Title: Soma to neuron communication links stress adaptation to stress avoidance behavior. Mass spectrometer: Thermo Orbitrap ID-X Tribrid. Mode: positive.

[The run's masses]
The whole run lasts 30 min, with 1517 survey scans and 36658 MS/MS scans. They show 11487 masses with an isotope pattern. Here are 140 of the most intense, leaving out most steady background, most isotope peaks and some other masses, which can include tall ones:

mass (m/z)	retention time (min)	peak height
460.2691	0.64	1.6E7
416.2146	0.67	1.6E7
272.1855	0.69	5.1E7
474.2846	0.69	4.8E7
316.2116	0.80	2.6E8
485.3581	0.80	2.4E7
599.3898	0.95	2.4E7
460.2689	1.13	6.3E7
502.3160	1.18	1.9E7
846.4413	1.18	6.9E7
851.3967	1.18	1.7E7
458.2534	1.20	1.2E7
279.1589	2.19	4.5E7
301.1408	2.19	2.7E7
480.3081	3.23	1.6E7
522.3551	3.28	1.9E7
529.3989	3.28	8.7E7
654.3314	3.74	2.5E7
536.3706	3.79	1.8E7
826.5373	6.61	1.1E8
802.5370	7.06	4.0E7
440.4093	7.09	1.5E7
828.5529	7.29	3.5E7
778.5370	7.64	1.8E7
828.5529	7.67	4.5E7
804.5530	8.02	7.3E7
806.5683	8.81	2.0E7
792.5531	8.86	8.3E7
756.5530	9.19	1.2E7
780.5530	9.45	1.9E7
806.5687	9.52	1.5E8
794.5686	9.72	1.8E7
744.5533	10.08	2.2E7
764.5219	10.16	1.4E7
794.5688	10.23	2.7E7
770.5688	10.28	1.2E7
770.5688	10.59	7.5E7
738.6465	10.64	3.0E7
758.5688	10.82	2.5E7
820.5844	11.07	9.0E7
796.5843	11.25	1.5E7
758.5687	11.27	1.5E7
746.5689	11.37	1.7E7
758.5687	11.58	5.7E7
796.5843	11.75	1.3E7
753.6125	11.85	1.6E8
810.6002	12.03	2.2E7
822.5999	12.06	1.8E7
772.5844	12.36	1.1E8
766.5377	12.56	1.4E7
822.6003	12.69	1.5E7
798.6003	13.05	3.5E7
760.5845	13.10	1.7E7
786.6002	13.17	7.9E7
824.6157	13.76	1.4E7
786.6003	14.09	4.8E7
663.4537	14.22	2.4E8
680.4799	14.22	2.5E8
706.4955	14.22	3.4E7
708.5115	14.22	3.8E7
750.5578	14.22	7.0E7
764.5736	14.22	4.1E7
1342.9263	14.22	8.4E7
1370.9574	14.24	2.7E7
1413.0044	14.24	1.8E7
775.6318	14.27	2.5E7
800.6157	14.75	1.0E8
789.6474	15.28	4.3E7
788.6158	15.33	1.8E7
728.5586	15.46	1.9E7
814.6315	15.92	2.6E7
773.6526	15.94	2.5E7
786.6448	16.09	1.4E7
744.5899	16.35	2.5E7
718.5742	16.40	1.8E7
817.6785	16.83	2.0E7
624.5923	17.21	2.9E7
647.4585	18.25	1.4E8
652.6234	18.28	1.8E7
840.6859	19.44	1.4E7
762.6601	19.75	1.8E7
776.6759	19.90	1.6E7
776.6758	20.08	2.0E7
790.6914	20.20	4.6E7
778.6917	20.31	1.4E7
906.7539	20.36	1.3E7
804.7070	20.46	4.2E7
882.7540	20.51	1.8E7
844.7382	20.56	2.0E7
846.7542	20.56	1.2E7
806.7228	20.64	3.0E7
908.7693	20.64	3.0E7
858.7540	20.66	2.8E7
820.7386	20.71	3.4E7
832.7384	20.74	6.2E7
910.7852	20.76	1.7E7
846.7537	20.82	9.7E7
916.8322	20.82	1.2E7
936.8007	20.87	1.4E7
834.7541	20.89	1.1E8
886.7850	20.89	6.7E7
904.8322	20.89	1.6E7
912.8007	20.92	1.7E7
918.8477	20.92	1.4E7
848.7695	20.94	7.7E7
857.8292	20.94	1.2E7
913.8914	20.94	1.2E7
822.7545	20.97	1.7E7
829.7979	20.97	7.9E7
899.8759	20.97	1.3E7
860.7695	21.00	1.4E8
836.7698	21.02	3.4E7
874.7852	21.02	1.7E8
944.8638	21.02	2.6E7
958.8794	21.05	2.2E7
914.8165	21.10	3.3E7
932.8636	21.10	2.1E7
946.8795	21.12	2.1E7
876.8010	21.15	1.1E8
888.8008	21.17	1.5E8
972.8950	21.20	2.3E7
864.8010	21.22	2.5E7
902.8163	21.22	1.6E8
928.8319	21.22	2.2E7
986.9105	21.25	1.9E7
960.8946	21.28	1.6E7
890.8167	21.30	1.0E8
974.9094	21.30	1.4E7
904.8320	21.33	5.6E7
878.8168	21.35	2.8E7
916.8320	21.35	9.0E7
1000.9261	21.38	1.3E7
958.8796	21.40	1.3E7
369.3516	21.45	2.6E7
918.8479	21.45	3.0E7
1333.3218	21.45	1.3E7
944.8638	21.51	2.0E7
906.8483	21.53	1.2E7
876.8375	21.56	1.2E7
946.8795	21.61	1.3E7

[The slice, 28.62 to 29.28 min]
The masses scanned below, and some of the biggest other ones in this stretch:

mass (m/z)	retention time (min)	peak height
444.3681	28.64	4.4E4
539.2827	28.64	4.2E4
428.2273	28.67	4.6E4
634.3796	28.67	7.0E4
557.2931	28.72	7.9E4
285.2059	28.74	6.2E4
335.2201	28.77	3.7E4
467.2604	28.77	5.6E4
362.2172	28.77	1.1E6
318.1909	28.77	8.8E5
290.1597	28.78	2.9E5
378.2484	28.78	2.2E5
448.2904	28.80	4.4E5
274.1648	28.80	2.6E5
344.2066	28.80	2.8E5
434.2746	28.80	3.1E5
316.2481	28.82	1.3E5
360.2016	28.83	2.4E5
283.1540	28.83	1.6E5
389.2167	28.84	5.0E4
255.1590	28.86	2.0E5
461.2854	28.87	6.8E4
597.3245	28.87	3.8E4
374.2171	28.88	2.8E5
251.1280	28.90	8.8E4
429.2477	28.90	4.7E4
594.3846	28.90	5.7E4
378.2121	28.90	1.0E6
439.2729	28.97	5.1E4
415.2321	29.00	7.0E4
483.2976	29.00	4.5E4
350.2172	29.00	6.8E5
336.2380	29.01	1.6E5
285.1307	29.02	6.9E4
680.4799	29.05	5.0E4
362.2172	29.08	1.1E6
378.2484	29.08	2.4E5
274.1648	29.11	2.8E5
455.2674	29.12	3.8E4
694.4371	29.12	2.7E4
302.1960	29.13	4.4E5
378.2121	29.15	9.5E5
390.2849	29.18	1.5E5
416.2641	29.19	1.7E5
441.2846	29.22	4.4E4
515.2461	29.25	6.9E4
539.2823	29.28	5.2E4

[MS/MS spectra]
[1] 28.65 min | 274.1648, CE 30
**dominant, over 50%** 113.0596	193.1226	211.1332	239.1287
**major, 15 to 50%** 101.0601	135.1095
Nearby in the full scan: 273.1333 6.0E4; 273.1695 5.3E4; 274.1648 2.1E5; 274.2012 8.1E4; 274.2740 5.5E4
Likely formula C13H20O5 ([M+NH4]+, ion C13H24NO5+).
Fragment ions: 211.1332 C12H19O3+ (CH5NO2 lost); 193.1226 C12H17O2+; 113.0596 C6H9O2+ (C7H15NO3 lost); 101.0601 C5H9O2+ (C8H15NO3 lost)

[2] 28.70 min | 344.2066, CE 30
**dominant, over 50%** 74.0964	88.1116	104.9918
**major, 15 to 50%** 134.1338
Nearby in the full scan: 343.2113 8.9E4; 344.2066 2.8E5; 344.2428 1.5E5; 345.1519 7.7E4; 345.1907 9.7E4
Ion formula probably C17H30NO6+. A better scan would help confirm this.
Fragment ions: 88.1116 C5H14N+; 74.0964 C4H12N+

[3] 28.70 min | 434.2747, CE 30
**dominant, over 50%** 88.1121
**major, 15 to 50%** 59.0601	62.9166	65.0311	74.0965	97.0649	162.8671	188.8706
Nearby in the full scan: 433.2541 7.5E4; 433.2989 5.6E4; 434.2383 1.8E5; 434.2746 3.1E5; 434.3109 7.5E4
Ion formula probably C21H40NO8+. A better scan would help confirm this.
Fragment ions: 97.0649 C6H9O+; 88.1121 C5H14N+; 74.0965 C4H12N+

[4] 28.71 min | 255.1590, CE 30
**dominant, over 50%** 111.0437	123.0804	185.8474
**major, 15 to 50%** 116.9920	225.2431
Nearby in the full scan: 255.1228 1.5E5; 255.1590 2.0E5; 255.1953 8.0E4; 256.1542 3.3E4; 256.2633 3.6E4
Ion formula probably C14H23O4+. A better scan would help confirm this. The spectrum may be mixed.
Possible structures for C14H22O4 [M+H]+ (probability): CCOC(=O)CC1(C)CCC2C1C(=O)OC2(C)C (21%); none of these (79%)
Fragment ions: 123.0804 C8H11O+ (C6H12O3 lost); 111.0437 C6H7O2+ (C8H16O2 lost)

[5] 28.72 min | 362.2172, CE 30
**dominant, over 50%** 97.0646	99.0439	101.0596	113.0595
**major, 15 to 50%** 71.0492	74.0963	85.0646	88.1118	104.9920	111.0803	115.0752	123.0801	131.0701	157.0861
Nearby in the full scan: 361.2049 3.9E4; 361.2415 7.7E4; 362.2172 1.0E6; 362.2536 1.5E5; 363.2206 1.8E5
The ion is C17H32NO7+.
Fragment ions: 157.0861 C8H13O3+; 131.0701 C6H11O3+; 123.0801 C8H11O+; 115.0752 C6H11O2+; 113.0595 C6H9O2+; 111.0803 C7H11O+; 101.0596 C5H9O2+; 99.0439 C5H7O2+; 97.0646 C6H9O+; 85.0646 C5H9O+; 71.0492 C4H7O+

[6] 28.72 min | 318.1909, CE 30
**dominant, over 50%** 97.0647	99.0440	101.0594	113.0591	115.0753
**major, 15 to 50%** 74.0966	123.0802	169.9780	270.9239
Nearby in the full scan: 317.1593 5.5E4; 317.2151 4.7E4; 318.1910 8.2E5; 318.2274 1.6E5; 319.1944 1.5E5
Ion formula probably C15H28NO6+.
Fragment ions: 123.0802 C8H11O+ (C7H17NO5 lost); 115.0753 C6H11O2+; 113.0591 C6H9O2+; 101.0594 C5H9O2+; 99.0440 C5H7O2+; 97.0647 C6H9O+

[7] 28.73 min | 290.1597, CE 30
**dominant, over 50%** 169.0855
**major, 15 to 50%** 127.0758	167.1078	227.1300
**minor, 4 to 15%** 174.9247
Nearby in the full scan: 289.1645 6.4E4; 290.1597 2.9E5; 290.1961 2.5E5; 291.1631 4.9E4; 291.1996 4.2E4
Ion formula probably C13H24NO6+.
Fragment ions: 169.0855 C9H13O3+ (C4H11NO3 lost); 127.0758 C7H11O2+ (C6H13NO4 lost)

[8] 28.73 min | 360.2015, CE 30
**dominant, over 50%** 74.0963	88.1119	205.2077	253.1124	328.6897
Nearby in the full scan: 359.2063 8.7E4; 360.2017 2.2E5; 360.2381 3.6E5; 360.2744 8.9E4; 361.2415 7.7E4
Ion formula probably C17H30NO7+. A better scan would help confirm this. The spectrum may be mixed.
Fragment ions: 88.1119 C5H14N+; 74.0963 C4H12N+

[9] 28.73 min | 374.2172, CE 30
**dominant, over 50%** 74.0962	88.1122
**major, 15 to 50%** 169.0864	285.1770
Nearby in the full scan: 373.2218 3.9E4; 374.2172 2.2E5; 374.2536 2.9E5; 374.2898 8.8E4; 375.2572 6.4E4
Ion formula probably C18H32NO7+. A better scan would help confirm this. The spectrum may be mixed.
Fragment ions: 169.0864 C9H13O3+; 88.1122 C5H14N+; 74.0962 C4H12N+

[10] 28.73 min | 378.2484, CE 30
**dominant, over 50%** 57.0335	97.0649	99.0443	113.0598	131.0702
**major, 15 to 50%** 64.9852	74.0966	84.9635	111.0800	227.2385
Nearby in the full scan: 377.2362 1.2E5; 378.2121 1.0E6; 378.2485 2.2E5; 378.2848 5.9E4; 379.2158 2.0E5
The ion is C18H36NO7+.
Fragment ions: 131.0702 C6H11O3+; 113.0598 C6H9O2+; 111.0800 C7H11O+; 99.0443 C5H7O2+; 97.0649 C6H9O+; 57.0335 C3H5O+

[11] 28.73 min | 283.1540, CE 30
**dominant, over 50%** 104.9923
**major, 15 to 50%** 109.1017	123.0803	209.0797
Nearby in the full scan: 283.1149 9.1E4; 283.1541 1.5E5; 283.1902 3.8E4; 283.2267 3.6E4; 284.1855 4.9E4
The ion is C15H23O5+. Possibly formed in the source. The spectrum may be mixed.
Fragment ions: 209.0797 C11H13O4+ (C4H10O lost); 123.0803 C8H11O+ (C7H12O4 lost); 109.1017 C8H13+ (C7H10O5 lost)

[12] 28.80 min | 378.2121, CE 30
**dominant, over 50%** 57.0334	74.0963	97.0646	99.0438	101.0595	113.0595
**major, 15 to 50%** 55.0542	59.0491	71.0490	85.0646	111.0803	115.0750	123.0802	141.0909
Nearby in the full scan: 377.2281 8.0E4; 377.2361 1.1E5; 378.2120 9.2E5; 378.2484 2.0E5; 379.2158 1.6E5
The ion is C17H32NO8+.
Fragment ions: 141.0909 C8H13O2+; 123.0802 C8H11O+; 115.0750 C6H11O2+; 113.0595 C6H9O2+; 111.0803 C7H11O+; 101.0595 C5H9O2+; 99.0438 C5H7O2+; 97.0646 C6H9O+; 85.0646 C5H9O+; 71.0490 C4H7O+; 59.0491 C3H7O+; 57.0334 C3H5O+; 55.0542 C4H7+

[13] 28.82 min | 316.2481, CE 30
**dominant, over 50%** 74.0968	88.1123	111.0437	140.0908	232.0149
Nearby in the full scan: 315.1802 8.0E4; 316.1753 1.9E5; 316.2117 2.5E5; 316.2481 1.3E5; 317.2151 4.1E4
The ion is C17H34NO4+.
Fragment ions: 111.0437 C6H7O2+; 88.1123 C5H14N+; 74.0968 C4H12N+

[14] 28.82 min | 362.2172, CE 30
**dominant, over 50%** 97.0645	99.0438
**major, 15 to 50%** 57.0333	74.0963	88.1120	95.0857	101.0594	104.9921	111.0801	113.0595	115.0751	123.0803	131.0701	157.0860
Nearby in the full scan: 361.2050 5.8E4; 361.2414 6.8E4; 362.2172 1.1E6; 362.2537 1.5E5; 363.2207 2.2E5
The ion is C17H32NO7+.
Fragment ions: 157.0860 C8H13O3+; 131.0701 C6H11O3+; 123.0803 C8H11O+; 115.0751 C6H11O2+; 113.0595 C6H9O2+; 111.0801 C7H11O+; 101.0594 C5H9O2+; 99.0438 C5H7O2+; 97.0645 C6H9O+; 95.0857 C7H11+; 57.0333 C3H5O+

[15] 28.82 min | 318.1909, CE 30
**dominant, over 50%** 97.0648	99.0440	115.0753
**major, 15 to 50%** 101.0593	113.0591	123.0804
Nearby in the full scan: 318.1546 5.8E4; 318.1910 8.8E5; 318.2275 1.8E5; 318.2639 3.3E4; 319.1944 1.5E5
Ion formula probably C15H28NO6+.
Fragment ions: 123.0804 C8H11O+ (C7H17NO5 lost); 115.0753 C6H11O2+; 113.0591 C6H9O2+; 101.0593 C5H9O2+; 99.0440 C5H7O2+; 97.0648 C6H9O+

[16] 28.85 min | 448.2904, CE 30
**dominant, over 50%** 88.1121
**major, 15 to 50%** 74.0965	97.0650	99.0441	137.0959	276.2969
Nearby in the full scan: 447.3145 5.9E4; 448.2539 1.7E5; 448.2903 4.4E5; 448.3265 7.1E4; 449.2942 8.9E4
Level 4: C22H42NO8+.
Fragment ions: 137.0959 C9H13O+; 99.0441 C5H7O2+; 97.0650 C6H9O+

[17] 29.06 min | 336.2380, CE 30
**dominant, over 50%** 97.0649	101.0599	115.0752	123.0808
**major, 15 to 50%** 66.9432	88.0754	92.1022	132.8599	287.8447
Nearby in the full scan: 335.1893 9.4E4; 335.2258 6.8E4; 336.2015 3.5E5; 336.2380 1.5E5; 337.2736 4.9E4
The ion is C16H34NO6+.
Fragment ions: 123.0808 C8H11O+; 115.0752 C6H11O2+; 101.0599 C5H9O2+; 97.0649 C6H9O+

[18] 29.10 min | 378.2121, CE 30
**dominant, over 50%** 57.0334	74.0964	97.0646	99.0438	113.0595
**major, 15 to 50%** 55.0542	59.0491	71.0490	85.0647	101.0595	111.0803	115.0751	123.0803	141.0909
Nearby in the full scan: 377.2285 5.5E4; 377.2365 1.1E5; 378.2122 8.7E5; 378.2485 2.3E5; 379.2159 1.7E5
The ion is C17H32NO8+.
Fragment ions: 141.0909 C8H13O2+; 123.0803 C8H11O+; 115.0751 C6H11O2+; 113.0595 C6H9O2+; 111.0803 C7H11O+; 101.0595 C5H9O2+; 99.0438 C5H7O2+; 97.0646 C6H9O+; 85.0647 C5H9O+; 71.0490 C4H7O+; 59.0491 C3H7O+; 57.0334 C3H5O+; 55.0542 C4H7+

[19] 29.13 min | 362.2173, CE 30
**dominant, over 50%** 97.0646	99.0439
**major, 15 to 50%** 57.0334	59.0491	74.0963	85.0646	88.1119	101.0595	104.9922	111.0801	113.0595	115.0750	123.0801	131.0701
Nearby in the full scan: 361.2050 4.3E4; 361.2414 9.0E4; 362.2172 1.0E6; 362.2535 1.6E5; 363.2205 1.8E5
Ion formula probably C17H32NO7+.
Fragment ions: 131.0701 C6H11O3+; 123.0801 C8H11O+; 115.0750 C6H11O2+; 113.0595 C6H9O2+; 111.0801 C7H11O+; 101.0595 C5H9O2+; 99.0439 C5H7O2+; 97.0646 C6H9O+; 88.1119 C5H14N+; 85.0646 C5H9O+; 74.0963 C4H12N+; 59.0491 C3H7O+; 57.0334 C3H5O+

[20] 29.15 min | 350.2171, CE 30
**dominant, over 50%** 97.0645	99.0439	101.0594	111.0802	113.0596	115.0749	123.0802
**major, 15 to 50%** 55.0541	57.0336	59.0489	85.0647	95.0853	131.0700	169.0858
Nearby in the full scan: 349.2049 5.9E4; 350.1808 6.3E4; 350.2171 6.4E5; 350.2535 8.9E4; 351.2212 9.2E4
The ion is C16H32NO7+.
Fragment ions: 169.0858 C9H13O3+; 131.0700 C6H11O3+; 123.0802 C8H11O+; 115.0749 C6H11O2+; 113.0596 C6H9O2+; 111.0802 C7H11O+; 101.0594 C5H9O2+; 99.0439 C5H7O2+; 97.0645 C6H9O+; 95.0853 C7H11+; 85.0647 C5H9O+; 59.0489 C3H7O+; 57.0336 C3H5O+; 55.0541 C4H7+

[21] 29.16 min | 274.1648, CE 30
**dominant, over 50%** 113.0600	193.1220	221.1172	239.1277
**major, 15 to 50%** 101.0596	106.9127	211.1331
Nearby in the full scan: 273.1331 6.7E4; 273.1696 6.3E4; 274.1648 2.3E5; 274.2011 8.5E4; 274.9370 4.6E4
Likely formula C13H20O5 ([M+NH4]+, ion C13H24NO5+).
Fragment ions: 239.1277 C13H19O4+ (H2O + NH3 lost); 221.1172 C13H17O3+ (2 H2O + NH3 lost); 211.1331 C12H19O3+ (CH5NO2 lost); 193.1220 C12H17O2+; 113.0600 C6H9O2+ (C7H15NO3 lost); 101.0596 C5H9O2+ (C8H15NO3 lost)

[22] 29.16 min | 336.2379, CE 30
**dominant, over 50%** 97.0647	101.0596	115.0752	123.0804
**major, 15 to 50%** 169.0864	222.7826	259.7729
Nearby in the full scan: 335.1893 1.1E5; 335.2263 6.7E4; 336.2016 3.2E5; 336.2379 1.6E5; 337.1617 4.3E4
The ion is C16H34NO6+.
Fragment ions: 169.0864 C9H13O3+; 123.0804 C8H11O+; 115.0752 C6H11O2+; 101.0596 C5H9O2+; 97.0647 C6H9O+

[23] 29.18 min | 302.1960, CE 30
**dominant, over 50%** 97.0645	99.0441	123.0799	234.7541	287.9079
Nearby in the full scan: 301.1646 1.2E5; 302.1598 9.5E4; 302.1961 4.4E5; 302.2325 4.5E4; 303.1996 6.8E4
The ion is C15H28NO5+.
Fragment ions: 123.0799 C8H11O+ (C7H17NO4 lost); 99.0441 C5H7O2+; 97.0645 C6H9O+

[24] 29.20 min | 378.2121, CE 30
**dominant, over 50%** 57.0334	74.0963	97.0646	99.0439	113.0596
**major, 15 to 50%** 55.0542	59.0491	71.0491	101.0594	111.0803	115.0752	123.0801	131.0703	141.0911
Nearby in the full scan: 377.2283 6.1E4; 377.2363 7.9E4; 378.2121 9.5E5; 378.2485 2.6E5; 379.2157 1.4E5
The ion is C17H32NO8+.
Fragment ions: 141.0911 C8H13O2+; 131.0703 C6H11O3+; 123.0801 C8H11O+; 115.0752 C6H11O2+; 113.0596 C6H9O2+; 111.0803 C7H11O+; 101.0594 C5H9O2+; 99.0439 C5H7O2+; 97.0646 C6H9O+; 71.0491 C4H7O+; 59.0491 C3H7O+; 57.0334 C3H5O+; 55.0542 C4H7+

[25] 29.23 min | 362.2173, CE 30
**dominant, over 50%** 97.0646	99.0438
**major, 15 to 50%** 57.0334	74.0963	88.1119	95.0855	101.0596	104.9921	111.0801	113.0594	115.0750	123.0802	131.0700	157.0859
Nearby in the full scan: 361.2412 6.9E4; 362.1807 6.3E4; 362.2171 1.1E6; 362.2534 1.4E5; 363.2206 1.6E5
The ion is C17H32NO7+.
Fragment ions: 157.0859 C8H13O3+; 131.0700 C6H11O3+; 123.0802 C8H11O+; 115.0750 C6H11O2+; 113.0594 C6H9O2+; 111.0801 C7H11O+; 101.0596 C5H9O2+; 99.0438 C5H7O2+; 97.0646 C6H9O+; 95.0855 C7H11+; 57.0334 C3H5O+

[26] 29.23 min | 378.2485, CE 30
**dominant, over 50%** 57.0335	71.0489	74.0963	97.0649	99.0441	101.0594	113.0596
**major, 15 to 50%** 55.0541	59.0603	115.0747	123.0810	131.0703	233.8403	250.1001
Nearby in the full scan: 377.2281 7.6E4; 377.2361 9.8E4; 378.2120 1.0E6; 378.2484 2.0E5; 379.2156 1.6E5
The ion is C18H36NO7+.
Fragment ions: 131.0703 C6H11O3+; 123.0810 C8H11O+; 115.0747 C6H11O2+; 113.0596 C6H9O2+; 101.0594 C5H9O2+; 99.0441 C5H7O2+; 97.0649 C6H9O+; 71.0489 C4H7O+; 57.0335 C3H5O+; 55.0541 C4H7+

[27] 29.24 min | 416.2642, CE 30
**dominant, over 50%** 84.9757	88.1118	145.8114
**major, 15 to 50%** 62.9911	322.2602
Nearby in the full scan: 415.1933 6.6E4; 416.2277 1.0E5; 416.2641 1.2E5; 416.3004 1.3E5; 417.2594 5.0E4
Ion formula probably C21H38NO7+. Another ion of the same compound would help confirm this. Some main peaks are unassigned, so the spectrum may be mixed. The spectrum may be mixed.

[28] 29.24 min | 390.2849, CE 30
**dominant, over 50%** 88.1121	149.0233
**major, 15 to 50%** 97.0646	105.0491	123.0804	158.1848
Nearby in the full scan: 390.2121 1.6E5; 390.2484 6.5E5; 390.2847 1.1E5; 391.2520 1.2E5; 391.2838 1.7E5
Ion formula probably C20H40NO6+. The spectrum may be mixed.
Fragment ions: 149.0233 C8H5O3+; 123.0804 C8H11O+; 97.0646 C6H9O+; 88.1121 C5H14N+

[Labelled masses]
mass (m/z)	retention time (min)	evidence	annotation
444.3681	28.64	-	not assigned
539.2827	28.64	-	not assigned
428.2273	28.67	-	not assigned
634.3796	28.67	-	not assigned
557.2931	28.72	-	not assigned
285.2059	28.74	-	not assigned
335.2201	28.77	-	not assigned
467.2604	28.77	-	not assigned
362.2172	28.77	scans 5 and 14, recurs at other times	C17H32NO7+ (perhaps background, or a peak's tail)
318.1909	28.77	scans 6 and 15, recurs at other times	tentatively C15H28NO6+ (perhaps background, or a peak's tail)
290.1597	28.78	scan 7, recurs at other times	tentatively C13H24NO6+ (perhaps background, or a peak's tail)
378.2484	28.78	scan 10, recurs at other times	C18H36NO7+ (perhaps background, or a peak's tail)
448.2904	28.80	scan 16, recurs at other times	C22H42NO8+ (perhaps background, or a peak's tail)
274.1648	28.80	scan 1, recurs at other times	probably C13H20O5 [M+NH4]+ (perhaps background, or a peak's tail)
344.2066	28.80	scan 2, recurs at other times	tentatively C17H30NO6+ (perhaps background, or a peak's tail)
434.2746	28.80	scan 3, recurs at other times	tentatively C21H40NO8+ (perhaps background, or a peak's tail)
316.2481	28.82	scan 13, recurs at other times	C17H34NO4+ (perhaps background, or a peak's tail)
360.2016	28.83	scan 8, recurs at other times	tentatively C17H30NO7+ (the spectrum may be mixed) (perhaps background, or a peak's tail)
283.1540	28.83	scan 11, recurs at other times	probably C15H23O5+ (the spectrum may be mixed) (perhaps background, or a peak's tail)
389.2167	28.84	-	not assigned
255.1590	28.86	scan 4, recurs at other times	tentatively C14H23O4+ (the spectrum may be mixed) (perhaps background, or a peak's tail)
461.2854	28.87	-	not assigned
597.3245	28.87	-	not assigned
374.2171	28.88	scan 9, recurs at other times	tentatively C18H32NO7+ (the spectrum may be mixed) (perhaps background, or a peak's tail)
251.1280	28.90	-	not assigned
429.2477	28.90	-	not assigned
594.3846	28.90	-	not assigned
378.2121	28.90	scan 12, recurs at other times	C17H32NO8+ (perhaps background, or a peak's tail)
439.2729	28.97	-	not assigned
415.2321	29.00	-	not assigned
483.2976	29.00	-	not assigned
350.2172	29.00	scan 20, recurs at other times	C16H32NO7+ (perhaps background, or a peak's tail)
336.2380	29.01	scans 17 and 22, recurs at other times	C16H34NO6+ (perhaps background, or a peak's tail)
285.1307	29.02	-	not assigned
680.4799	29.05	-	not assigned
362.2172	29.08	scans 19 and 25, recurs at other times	tentatively C17H32NO7+ (perhaps background, or a peak's tail)
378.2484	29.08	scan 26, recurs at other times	C18H36NO7+ (perhaps background, or a peak's tail)
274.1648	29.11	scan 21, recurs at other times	probably C13H20O5 [M+NH4]+ (perhaps background, or a peak's tail)
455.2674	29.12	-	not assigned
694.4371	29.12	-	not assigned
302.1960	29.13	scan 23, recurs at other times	C15H28NO5+ (perhaps background, or a peak's tail)
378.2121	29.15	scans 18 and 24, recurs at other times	C17H32NO8+ (perhaps background, or a peak's tail)
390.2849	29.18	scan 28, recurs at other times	tentatively C20H40NO6+ (the spectrum may be mixed) (perhaps background, or a peak's tail)
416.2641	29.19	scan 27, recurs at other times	tentatively C21H38NO7+ (the spectrum may be mixed) (perhaps background, or a peak's tail)
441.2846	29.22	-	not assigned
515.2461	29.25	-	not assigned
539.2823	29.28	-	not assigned